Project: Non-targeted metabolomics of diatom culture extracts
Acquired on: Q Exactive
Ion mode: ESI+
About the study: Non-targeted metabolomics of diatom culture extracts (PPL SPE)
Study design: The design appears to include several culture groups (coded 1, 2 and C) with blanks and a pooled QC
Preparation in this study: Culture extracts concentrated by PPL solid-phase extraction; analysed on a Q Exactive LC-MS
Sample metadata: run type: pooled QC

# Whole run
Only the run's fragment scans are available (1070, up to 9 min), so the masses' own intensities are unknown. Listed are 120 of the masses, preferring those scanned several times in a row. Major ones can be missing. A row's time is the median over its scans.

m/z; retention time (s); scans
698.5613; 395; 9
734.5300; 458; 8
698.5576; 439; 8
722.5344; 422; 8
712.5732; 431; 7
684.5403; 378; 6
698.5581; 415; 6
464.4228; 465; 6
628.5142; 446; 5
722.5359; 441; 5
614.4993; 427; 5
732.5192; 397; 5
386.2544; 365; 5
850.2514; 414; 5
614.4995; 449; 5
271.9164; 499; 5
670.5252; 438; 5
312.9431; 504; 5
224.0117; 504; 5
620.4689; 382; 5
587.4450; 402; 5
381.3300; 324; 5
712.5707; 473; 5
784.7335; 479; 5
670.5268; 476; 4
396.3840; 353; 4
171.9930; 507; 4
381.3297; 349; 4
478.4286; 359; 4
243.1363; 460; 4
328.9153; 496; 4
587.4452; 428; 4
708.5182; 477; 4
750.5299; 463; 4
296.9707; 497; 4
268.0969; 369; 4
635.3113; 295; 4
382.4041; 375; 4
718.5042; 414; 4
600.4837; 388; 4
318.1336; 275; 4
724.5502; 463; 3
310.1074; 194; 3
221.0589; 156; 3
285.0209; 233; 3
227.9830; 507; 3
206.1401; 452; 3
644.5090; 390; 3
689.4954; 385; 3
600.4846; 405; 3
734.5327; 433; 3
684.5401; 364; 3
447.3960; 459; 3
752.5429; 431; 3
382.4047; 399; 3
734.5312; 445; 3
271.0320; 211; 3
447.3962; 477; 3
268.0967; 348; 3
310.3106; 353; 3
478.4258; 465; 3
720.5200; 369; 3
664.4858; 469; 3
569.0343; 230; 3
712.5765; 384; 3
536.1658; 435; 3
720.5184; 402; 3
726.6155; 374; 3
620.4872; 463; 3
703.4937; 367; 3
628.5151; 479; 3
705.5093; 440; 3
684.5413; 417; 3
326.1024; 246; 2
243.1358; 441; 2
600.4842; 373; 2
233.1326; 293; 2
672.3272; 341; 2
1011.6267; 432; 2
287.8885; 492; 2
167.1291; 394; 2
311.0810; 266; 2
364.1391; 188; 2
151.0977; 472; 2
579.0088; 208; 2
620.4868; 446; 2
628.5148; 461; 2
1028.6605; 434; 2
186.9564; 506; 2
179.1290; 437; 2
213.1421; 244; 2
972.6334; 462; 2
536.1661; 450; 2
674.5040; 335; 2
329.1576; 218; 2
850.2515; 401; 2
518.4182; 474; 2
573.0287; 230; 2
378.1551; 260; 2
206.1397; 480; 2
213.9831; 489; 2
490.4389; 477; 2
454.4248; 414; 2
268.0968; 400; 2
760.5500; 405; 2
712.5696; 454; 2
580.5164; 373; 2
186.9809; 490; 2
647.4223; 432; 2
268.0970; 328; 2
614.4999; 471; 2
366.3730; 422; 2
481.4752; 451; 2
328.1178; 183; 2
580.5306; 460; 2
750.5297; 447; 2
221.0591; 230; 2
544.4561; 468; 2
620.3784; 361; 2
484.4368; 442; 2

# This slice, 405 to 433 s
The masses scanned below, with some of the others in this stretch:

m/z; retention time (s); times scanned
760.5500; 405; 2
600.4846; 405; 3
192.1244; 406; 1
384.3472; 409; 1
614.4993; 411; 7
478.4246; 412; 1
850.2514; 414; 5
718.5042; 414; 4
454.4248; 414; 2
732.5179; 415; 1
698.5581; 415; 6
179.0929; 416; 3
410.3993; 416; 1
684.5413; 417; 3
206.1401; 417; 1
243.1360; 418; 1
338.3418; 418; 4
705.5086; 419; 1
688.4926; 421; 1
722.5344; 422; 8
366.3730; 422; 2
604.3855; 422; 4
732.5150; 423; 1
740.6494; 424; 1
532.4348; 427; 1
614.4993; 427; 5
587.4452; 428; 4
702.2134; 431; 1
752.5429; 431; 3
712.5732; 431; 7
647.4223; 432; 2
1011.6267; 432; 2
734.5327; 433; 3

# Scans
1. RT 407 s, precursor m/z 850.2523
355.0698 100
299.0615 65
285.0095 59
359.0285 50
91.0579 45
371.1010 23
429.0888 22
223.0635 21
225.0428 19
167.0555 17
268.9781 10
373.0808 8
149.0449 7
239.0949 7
Reads as siloxane background ion.

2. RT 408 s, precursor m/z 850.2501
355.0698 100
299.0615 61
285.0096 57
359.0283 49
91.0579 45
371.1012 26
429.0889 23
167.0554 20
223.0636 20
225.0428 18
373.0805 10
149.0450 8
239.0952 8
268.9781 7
Reads as siloxane background ion.

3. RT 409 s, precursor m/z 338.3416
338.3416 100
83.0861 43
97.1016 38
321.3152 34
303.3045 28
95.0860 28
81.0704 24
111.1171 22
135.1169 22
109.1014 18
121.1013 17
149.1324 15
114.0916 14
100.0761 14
The ion is C22H44NO+. Class: Fatty Acyls.
Assigned peaks: 81.0704: C6H9+; 83.0861: C6H11+; 95.0860: C7H11+; 97.1016: C7H13+; 100.0761: C5H10NO+; 109.1014: C8H13+; 111.1171: C8H15+; 114.0916: C6H12NO+; 121.1013: C9H13+; 135.1169: C10H15+; 149.1324: C11H17+; 303.3045: C22H39+ loss of H2O + NH3; 321.3152: C22H41O+ loss of NH3; 338.3416: C22H44NO+ (precursor)

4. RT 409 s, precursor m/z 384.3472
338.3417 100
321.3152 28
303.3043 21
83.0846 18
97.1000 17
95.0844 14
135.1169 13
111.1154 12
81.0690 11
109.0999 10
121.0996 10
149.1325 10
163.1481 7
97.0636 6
Likely formula C23H45NO3 ([M+H]+, ion C23H46NO3+).
Assigned peaks: 135.1169: C10H15+; 149.1325: C11H17+; 163.1481: C12H19+; 303.3043: C22H39+; 321.3152: C22H41O+ loss of CH5NO2; 338.3417: C22H44NO+ loss of CH2O2

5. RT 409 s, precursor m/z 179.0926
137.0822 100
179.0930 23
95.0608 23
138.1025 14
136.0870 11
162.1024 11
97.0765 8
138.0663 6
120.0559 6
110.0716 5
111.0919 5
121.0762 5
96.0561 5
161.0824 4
Likely formula C8H10N4O ([M+H]+, ion C8H11N4O+).
Assigned peaks: 95.0608: C5H7N2+ loss of C3H4N2O; 96.0561: C4H6N3+ loss of C4H5NO; 97.0765: C5H9N2+ loss of C3H2N2O; 110.0716: C5H8N3+ loss of C3H3NO; 111.0919: C6H11N2+ loss of C2N2O; 120.0559: C6H6N3+ loss of C2H5NO; 121.0762: C7H9N2+ loss of CH2N2O; 136.0870: C7H10N3+ loss of HNCO; 137.0822: C6H9N4+ loss of C2H2O; 138.0663: C6H8N3O+ loss of C2H3N; 179.0930: C8H11N4O+ (precursor)

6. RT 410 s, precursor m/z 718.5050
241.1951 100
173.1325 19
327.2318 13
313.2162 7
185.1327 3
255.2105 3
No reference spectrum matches. Tentative formulas, best first: C45H68NO6+, score 0.51. If C45H68NO6+: assigned product ions: 327.2318 C22H31O2+, 313.2162 C21H29O2+, 241.1951 C18H25+, 173.1325 C13H17+.

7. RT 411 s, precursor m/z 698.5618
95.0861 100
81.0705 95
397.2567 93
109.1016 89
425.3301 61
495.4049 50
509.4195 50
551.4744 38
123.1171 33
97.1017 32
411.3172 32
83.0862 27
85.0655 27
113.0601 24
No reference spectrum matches. No confident formula. Low-mass fragments fit 123.1171 C9H15+, 113.0601 C6H9O2+, 109.1016 C8H13+, 97.1017 C7H13+, 95.0861 C7H11+, 85.0655 C5H9O+, 83.0862 C6H11+, 81.0705 C6H9+.

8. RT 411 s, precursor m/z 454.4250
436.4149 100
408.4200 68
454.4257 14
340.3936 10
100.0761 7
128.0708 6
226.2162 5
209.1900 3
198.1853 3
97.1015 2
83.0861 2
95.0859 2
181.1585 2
Likely formula C28H55NO3 ([M+H]+, ion C28H56NO3+). Class: Fatty Acyls.
Assigned peaks: 100.0761: C5H10NO+; 128.0708: C6H10NO2+; 226.2162: C14H28NO+; 340.3936: C23H50N+ loss of C5H6O3; 408.4200: C27H54NO+ loss of CH2O2; 436.4149: C28H54NO2+ loss of H2O; 454.4257: C28H56NO3+ (precursor)

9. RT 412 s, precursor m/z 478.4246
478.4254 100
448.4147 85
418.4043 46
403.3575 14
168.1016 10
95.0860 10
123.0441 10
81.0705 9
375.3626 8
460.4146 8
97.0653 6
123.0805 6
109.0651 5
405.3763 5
Best formula C30H55NO3 as [M+H]+; not identified further.
Assigned peaks: 81.0705: C6H9+; 95.0860: C7H11+; 97.0653: C6H9O+; 109.0651: C7H9O+; 123.0441: C7H7O2+; 123.0805: C8H11O+; 168.1016: C9H14NO2+; 375.3626: C26H47O+ loss of C4H9NO2; 403.3575: C27H47O2+ loss of C3H9NO; 418.4043: C28H52NO+ loss of C2H4O2; 448.4147: C29H54NO2+ loss of CH2O; 460.4146: C30H54NO2+ loss of H2O; 478.4254: C30H56NO3+ (precursor)

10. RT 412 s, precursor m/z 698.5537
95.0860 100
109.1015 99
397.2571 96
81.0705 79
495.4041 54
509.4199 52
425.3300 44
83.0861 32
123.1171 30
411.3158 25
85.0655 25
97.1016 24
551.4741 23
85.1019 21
Tentative composition C40H76NO8+.
Assigned peaks: 81.0705: C6H9+; 83.0861: C6H11+; 85.0655: C5H9O+; 85.1019: C6H13+; 95.0860: C7H11+; 97.1016: C7H13+; 109.1015: C8H13+; 123.1171: C9H15+; 495.4041: C30H55O5+; 509.4199: C31H57O5+ loss of C9H19NO3; 551.4741: C37H61NO2+•

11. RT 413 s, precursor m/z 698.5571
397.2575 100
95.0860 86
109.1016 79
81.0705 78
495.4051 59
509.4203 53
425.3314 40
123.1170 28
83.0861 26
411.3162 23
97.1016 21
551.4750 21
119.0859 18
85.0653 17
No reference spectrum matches. No confident formula. Low-mass fragments fit 123.1170 C9H15+, 119.0859 C9H11+, 109.1016 C8H13+, 97.1016 C7H13+, 95.0860 C7H11+, 85.0653 C5H9O+, 83.0861 C6H11+, 81.0705 C6H9+.

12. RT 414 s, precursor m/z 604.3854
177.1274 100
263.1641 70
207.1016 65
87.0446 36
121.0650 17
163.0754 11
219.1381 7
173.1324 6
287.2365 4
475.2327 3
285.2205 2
[M+NH4]+ of C34H50O8, probably Cc1cc(CCC(=O)OCCOCCOCCOC(=O)CCc2cc(C)c(O)c(C(C)(C)C)c2)cc(C(C)(C)C)c1O. Class: Benzene and substituted derivatives.
Ranked candidates for C34H50O8 [M+NH4]+: 0.84 Cc1cc(CCC(=O)OCCOCCOCCOC(=O)CCc2cc(C)c(O)c(C(C)(C)C)c2)cc(C(C)(C)C)c1O; 0.16 other
Assigned peaks: 87.0446: C4H7O2+; 121.0650: C8H9O+; 163.0754: C10H11O2+; 173.1324: C13H17+; 177.1274: C12H17O+ (*Cc1cc(C)c(O)c(C(C)(C)C)c1); 207.1016: C12H15O3+; 219.1381: C14H19O2+ (*C(=O)CCc1cc(C)c(O)c(C(C)(C)C)c1); 263.1641: C16H23O3+ (*CCOC(=O)CCc1cc(C)c(O)c(C(C)(C)C)c1)

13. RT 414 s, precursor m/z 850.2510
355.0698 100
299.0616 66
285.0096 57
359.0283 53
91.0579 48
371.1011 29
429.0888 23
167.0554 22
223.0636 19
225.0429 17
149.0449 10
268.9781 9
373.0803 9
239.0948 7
Reads as siloxane background ion.

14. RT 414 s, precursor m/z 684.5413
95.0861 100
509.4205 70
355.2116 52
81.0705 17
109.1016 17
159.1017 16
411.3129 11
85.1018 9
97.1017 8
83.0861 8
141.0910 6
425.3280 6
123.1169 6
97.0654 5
Tentative composition C39H74NO8+.
Assigned peaks: 81.0705: C6H9+; 83.0861: C6H11+; 85.1018: C6H13+; 95.0861: C7H11+; 97.0654: C6H9O+; 97.1017: C7H13+; 109.1016: C8H13+; 123.1169: C9H15+; 141.0910: C8H13O2+; 159.1017: C8H15O3+; 355.2116: C19H31O6+; 411.3129: C24H43O5+; 425.3280: C25H45O5+; 509.4205: C31H57O5+ loss of C8H17NO3

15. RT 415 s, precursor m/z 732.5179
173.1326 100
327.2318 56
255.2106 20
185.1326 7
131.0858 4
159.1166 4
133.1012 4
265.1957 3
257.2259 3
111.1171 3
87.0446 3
Tentatively CC(C)c1ccc2c(c1)CCC1C(C)(C(=O)OCCOCCOCCOC(=O)C3(C)CCCC4(C)c5ccc(C(C)C)cc5CCC34)CCCC21C (C46H66O6, [M+NH4]+). Class: Prenol lipids.
Ranked candidates for C46H66O6 [M+NH4]+: 0.65 CC(C)c1ccc2c(c1)CCC1C(C)(C(=O)OCCOCCOCCOC(=O)C3(C)CCCC4(C)c5ccc(C(C)C)cc5CCC34)CCCC21C; 0.35 other
Assigned peaks: 131.0858: C10H11+; 173.1326: C13H17+; 185.1326: C14H17+; 255.2106: C19H27+; 327.2318: C22H31O2+

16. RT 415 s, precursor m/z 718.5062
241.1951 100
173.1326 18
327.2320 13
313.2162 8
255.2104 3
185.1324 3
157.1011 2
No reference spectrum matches. Tentative formulas, best first: C45H68NO6+, score 0.12. Low-mass fragments fit 173.1326 C13H17+.

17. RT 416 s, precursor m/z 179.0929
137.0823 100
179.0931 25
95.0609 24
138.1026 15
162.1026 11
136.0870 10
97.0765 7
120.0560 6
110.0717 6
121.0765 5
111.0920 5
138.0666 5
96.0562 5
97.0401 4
Likely formula C8H10N4O ([M+H]+, ion C8H11N4O+).
Assigned peaks: 95.0609: C5H7N2+ loss of C3H4N2O; 96.0562: C4H6N3+ loss of C4H5NO; 97.0765: C5H9N2+ loss of C3H2N2O; 110.0717: C5H8N3+ loss of C3H3NO; 111.0920: C6H11N2+ loss of C2N2O; 120.0560: C6H6N3+ loss of C2H5NO; 121.0765: C7H9N2+ loss of CH2N2O; 136.0870: C7H10N3+ loss of HNCO; 137.0823: C6H9N4+ loss of C2H2O; 138.0666: C6H8N3O+ loss of C2H3N; 179.0931: C8H11N4O+ (precursor)

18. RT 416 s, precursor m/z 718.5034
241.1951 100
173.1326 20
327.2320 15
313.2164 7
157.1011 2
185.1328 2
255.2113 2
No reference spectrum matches. Tentative formulas, best first: C38H73NO9P+, score 0.54; C45H68NO6+, score 0.29. Top candidate: [M+H]+ of C38H72NO9P. If C38H73NO9P+: assigned ions: 241.1951 C18H25+, 173.1326 C13H17+.

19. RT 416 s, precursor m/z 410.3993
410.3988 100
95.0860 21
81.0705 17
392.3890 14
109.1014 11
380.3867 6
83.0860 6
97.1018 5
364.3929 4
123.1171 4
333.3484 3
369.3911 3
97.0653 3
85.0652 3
Likely formula C26H51NO2 ([M+H]+, ion C26H52NO2+).
Assigned peaks: 81.0705: C6H9+; 83.0860: C6H11+; 85.0652: C5H9O+; 95.0860: C7H11+; 97.0653: C6H9O+; 97.1018: C7H13+; 109.1014: C8H13+; 123.1171: C9H15+; 392.3890: C26H50NO+ loss of H2O; 410.3988: C26H52NO2+ (precursor)

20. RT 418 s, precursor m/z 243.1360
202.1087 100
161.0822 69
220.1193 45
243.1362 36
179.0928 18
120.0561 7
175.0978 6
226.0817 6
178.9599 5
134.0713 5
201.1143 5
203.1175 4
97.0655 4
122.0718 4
The ion is C12H15N6+. This ion alone may not settle the call.
Assigned peaks: 120.0561: C6H6N3+ loss of C6H9N3; 134.0713: C7H8N3+ loss of C5H7N3; 161.0822: C8H9N4+ loss of C4H6N2; 175.0978: C9H11N4+ loss of C3H4N2; 201.1143: C11H13N4+ loss of CH2N2; 202.1087: C10H12N5+ loss of C2H3N; 243.1362: C12H15N6+ (precursor)

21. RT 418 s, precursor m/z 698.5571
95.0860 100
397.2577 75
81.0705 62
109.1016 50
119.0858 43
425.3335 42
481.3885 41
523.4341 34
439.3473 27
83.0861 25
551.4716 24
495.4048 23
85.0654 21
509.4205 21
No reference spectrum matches. No confident formula. Low-mass fragments fit 119.0858 C9H11+, 109.1016 C8H13+, 95.0860 C7H11+, 85.0654 C5H9O+, 83.0861 C6H11+, 81.0705 C6H9+.

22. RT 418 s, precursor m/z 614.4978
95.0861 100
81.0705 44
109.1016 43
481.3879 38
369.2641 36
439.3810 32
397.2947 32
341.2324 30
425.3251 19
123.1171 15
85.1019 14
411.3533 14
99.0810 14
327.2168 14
Tentative composition C35H68NO7+.
Assigned peaks: 81.0705: C6H9+; 85.1019: C6H13+; 95.0861: C7H11+; 99.0810: C6H11O+; 109.1016: C8H13+; 123.1171: C9H15+; 327.2168: C18H31O5+; 341.2324: C19H33O5+; 369.2641: C21H37O5+; 397.2947: C23H41O5+; 439.3810: C27H51O4+ loss of C8H17NO3; 481.3879: C29H53O5+ loss of C6H15NO2

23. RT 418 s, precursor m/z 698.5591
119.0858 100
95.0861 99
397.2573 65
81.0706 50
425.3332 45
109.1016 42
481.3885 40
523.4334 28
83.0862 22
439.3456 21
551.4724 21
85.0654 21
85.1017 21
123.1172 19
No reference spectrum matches. No confident formula. Low-mass fragments fit 123.1172 C9H15+, 119.0858 C9H11+, 109.1016 C8H13+, 95.0861 C7H11+, 85.1017 C6H13+, 85.0654 C5H9O+, 83.0862 C6H11+, 81.0706 C6H9+.

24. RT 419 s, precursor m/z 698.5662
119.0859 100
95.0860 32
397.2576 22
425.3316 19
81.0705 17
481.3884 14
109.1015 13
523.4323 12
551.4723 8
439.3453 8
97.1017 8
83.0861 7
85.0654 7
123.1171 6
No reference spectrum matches. No confident formula. Low-mass fragments fit 123.1171 C9H15+, 119.0859 C9H11+, 109.1015 C8H13+, 97.1017 C7H13+, 95.0860 C7H11+, 85.0654 C5H9O+, 83.0861 C6H11+, 81.0705 C6H9+.

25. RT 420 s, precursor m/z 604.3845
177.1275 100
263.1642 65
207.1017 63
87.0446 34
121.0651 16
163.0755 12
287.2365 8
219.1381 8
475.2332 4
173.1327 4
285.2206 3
[M+NH4]+ of C34H50O8, probably Cc1cc(CCC(=O)OCCOCCOCCOC(=O)CCc2cc(C)c(O)c(C(C)(C)C)c2)cc(C(C)(C)C)c1O. Class: Benzene and substituted derivatives.
Ranked candidates for C34H50O8 [M+NH4]+: 0.84 Cc1cc(CCC(=O)OCCOCCOCCOC(=O)CCc2cc(C)c(O)c(C(C)(C)C)c2)cc(C(C)(C)C)c1O; 0.16 other
Assigned peaks: 87.0446: C4H7O2+; 121.0651: C8H9O+; 163.0755: C10H11O2+; 177.1275: C12H17O+ (*Cc1cc(C)c(O)c(C(C)(C)C)c1); 207.1017: C12H15O3+; 219.1381: C14H19O2+ (*C(=O)CCc1cc(C)c(O)c(C(C)(C)C)c1); 263.1642: C16H23O3+ (*CCOC(=O)CCc1cc(C)c(O)c(C(C)(C)C)c1); 287.2365: C20H31O+

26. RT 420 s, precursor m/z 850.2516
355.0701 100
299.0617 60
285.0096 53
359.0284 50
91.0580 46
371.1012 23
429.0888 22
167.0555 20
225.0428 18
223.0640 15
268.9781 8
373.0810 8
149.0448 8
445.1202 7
Reads as siloxane background ion.

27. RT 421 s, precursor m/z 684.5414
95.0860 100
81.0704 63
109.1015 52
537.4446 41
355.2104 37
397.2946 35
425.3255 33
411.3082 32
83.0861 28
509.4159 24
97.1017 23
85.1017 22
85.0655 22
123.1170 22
Tentative composition C39H74NO8+.
Assigned peaks: 81.0704: C6H9+; 83.0861: C6H11+; 85.0655: C5H9O+; 85.1017: C6H13+; 95.0860: C7H11+; 97.1017: C7H13+; 109.1015: C8H13+; 123.1170: C9H15+; 397.2946: C23H41O5+; 425.3255: C25H45O5+

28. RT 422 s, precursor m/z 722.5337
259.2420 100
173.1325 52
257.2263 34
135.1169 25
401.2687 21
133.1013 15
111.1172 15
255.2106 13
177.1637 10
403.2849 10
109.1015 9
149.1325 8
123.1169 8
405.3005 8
Likely formula C45H68O6 ([M+NH4]+, ion C45H72NO6+). Class: Prenol lipids.
Ranked candidates for C45H68O6 [M+NH4]+: 0.08 CC(C)c1ccc2c(c1)CCC1C(C)(C(=O)OCC(CO)(CO)COC(=O)C3(C)CCCC4(C)C5CCC(C(C)C)C=C5CCC34)CCCC21C (in silico); 0.03 CC(C)C1=CC2=CCC3C(C)(C(=O)OCCOCCOCOC(=O)C4(C)CCCC5(C)C6CCC(C(C)C)=CC6=CCC45)CCCC3(C)C2CC1; 0.89 other
Assigned peaks: 109.1015: C8H13+; 111.1172: C8H15+; 123.1169: C9H15+; 133.1013: C10H13+; 135.1169: C10H15+; 149.1325: C11H17+; 173.1325: C13H17+; 177.1637: C13H21+; 255.2106: C19H27+; 257.2263: C19H29+; 259.2420: C19H31+; 401.2687: C25H37O4+; 403.2849: C25H39O4+; 405.3005: C25H41O4+

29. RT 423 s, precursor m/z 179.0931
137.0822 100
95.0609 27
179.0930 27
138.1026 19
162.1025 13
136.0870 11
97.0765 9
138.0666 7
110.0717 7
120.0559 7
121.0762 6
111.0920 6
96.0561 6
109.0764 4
Likely formula C8H10N4O ([M+H]+, ion C8H11N4O+).
Assigned peaks: 95.0609: C5H7N2+ loss of C3H4N2O; 96.0561: C4H6N3+ loss of C4H5NO; 97.0765: C5H9N2+ loss of C3H2N2O; 109.0764: C6H9N2+ loss of C2H2N2O; 110.0717: C5H8N3+ loss of C3H3NO; 111.0920: C6H11N2+ loss of C2N2O; 120.0559: C6H6N3+ loss of C2H5NO; 121.0762: C7H9N2+ loss of CH2N2O; 136.0870: C7H10N3+ loss of HNCO; 137.0822: C6H9N4+ loss of C2H2O; 138.0666: C6H8N3O+ loss of C2H3N; 179.0930: C8H11N4O+ (precursor)

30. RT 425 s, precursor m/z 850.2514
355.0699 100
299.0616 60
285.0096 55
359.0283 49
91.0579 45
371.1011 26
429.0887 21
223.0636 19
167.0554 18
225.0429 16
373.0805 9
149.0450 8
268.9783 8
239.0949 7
Reads as siloxane background ion.

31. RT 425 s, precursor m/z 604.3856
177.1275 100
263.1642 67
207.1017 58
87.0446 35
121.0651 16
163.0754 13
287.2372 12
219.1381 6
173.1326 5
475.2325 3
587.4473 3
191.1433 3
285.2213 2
[M+NH4]+ of C34H50O8, probably Cc1cc(CCC(=O)OCCOCCOCCOC(=O)CCc2cc(C)c(O)c(C(C)(C)C)c2)cc(C(C)(C)C)c1O. Class: Benzene and substituted derivatives.
Ranked candidates for C34H50O8 [M+NH4]+: 0.84 Cc1cc(CCC(=O)OCCOCCOCCOC(=O)CCc2cc(C)c(O)c(C(C)(C)C)c2)cc(C(C)(C)C)c1O; 0.16 other
Assigned peaks: 87.0446: C4H7O2+; 121.0651: C8H9O+; 163.0754: C10H11O2+; 173.1326: C13H17+; 177.1275: C12H17O+ (*Cc1cc(C)c(O)c(C(C)(C)C)c1); 207.1017: C12H15O3+; 219.1381: C14H19O2+ (*C(=O)CCc1cc(C)c(O)c(C(C)(C)C)c1); 263.1642: C16H23O3+ (*CCOC(=O)CCc1cc(C)c(O)c(C(C)(C)C)c1); 287.2372: C20H31O+

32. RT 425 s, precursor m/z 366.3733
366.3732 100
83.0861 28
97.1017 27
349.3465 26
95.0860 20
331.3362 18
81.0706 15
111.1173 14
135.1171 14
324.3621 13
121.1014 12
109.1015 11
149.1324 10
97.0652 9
Likely formula C24H47NO ([M+H]+, ion C24H48NO+). Class: Fatty Acyls.
Assigned peaks: 81.0706: C6H9+; 83.0861: C6H11+; 95.0860: C7H11+; 97.0652: C6H9O+; 97.1017: C7H13+; 109.1015: C8H13+; 111.1173: C8H15+; 121.1014: C9H13+; 135.1171: C10H15+; 149.1324: C11H17+; 324.3621: C22H46N+ loss of C2H2O; 331.3362: C24H43+ loss of H2O + NH3; 349.3465: C24H45O+ loss of NH3; 366.3732: C24H48NO+ (precursor)

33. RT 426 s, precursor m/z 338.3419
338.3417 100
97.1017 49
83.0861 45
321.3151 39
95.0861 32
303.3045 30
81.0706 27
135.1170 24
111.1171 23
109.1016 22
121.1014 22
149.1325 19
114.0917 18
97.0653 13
Likely formula C22H43NO ([M+H]+, ion C22H44NO+). Class: Fatty Acyls.
Assigned peaks: 81.0706: C6H9+; 83.0861: C6H11+; 95.0861: C7H11+; 97.0653: C6H9O+; 97.1017: C7H13+; 109.1016: C8H13+; 111.1171: C8H15+; 114.0917: C6H12NO+; 121.1014: C9H13+; 135.1170: C10H15+; 149.1325: C11H17+; 303.3045: C22H39+ loss of H2O + NH3; 321.3151: C22H41O+ loss of NH3; 338.3417: C22H44NO+ (precursor)

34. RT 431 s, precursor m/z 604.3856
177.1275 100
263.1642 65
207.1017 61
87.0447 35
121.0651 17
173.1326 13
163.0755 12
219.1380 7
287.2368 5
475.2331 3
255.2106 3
[M+NH4]+ of C34H50O8, probably Cc1cc(CCC(=O)OCCOCCOCCOC(=O)CCc2cc(C)c(O)c(C(C)(C)C)c2)cc(C(C)(C)C)c1O. Class: Benzene and substituted derivatives.
Ranked candidates for C34H50O8 [M+NH4]+: 0.84 Cc1cc(CCC(=O)OCCOCCOCCOC(=O)CCc2cc(C)c(O)c(C(C)(C)C)c2)cc(C(C)(C)C)c1O; 0.16 other
Assigned peaks: 87.0447: C4H7O2+; 121.0651: C8H9O+; 163.0755: C10H11O2+; 173.1326: C13H17+; 177.1275: C12H17O+ (*Cc1cc(C)c(O)c(C(C)(C)C)c1); 207.1017: C12H15O3+; 219.1380: C14H19O2+ (*C(=O)CCc1cc(C)c(O)c(C(C)(C)C)c1); 263.1642: C16H23O3+ (*CCOC(=O)CCc1cc(C)c(O)c(C(C)(C)C)c1); 287.2368: C20H31O+

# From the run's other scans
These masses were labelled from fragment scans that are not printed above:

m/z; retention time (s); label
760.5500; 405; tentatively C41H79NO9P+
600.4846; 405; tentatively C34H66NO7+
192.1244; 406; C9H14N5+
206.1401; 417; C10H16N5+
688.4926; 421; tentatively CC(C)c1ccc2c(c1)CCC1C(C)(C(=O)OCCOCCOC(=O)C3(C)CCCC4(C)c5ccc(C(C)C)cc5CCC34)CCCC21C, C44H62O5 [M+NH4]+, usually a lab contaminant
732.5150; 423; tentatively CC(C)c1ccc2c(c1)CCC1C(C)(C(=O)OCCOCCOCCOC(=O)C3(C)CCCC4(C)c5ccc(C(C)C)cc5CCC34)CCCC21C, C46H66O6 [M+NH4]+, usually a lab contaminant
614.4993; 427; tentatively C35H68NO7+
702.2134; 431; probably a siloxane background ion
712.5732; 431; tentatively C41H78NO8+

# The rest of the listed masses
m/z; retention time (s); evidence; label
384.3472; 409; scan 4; probably C23H45NO3 [M+H]+
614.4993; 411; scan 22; tentatively C35H68NO7+
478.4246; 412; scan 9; probably C30H55NO3 [M+H]+
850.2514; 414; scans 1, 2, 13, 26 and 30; probably a siloxane background ion
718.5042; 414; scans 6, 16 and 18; unknown
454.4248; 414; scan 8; probably C28H55NO3 [M+H]+
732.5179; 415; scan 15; tentatively CC(C)c1ccc2c(c1)CCC1C(C)(C(=O)OCCOCCOCCOC(=O)C3(C)CCCC4(C)c5ccc(C(C)C)cc5CCC34)CCCC21C, C46H66O6 [M+NH4]+, usually a lab contaminant
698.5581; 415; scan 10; tentatively C40H76NO8+
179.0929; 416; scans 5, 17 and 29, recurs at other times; probably C8H10N4O [M+H]+ (perhaps background, or a peak's tail)
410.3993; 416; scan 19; probably C26H51NO2 [M+H]+
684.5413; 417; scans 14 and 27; tentatively C39H74NO8+
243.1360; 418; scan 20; probably C12H15N6+
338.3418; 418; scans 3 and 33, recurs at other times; probably C22H43NO [M+H]+ (perhaps background, or a peak's tail)
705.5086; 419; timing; probably [M+H]+ of the molecule that gives 722.5344 (C45H68O6)
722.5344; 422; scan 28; probably C45H68O6 [M+NH4]+
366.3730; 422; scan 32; probably C24H47NO [M+H]+
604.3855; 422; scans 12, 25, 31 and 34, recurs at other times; likely Cc1cc(CCC(=O)OCCOCCOCCOC(=O)CCc2cc(C)c(O)c(C(C)(C)C)c2)cc(C(C)(C)C)c1O, C34H50O8 [M+NH4]+, usually a lab contaminant (perhaps background, or a peak's tail)
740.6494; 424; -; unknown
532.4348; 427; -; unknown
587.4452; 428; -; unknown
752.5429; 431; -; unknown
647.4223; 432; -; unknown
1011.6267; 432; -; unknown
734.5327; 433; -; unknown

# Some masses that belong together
- At 422 s, 2 masses probably come from one molecule, C45H68O6: 722.5344 [M+NH4]+ and 705.5086 [M+H]+.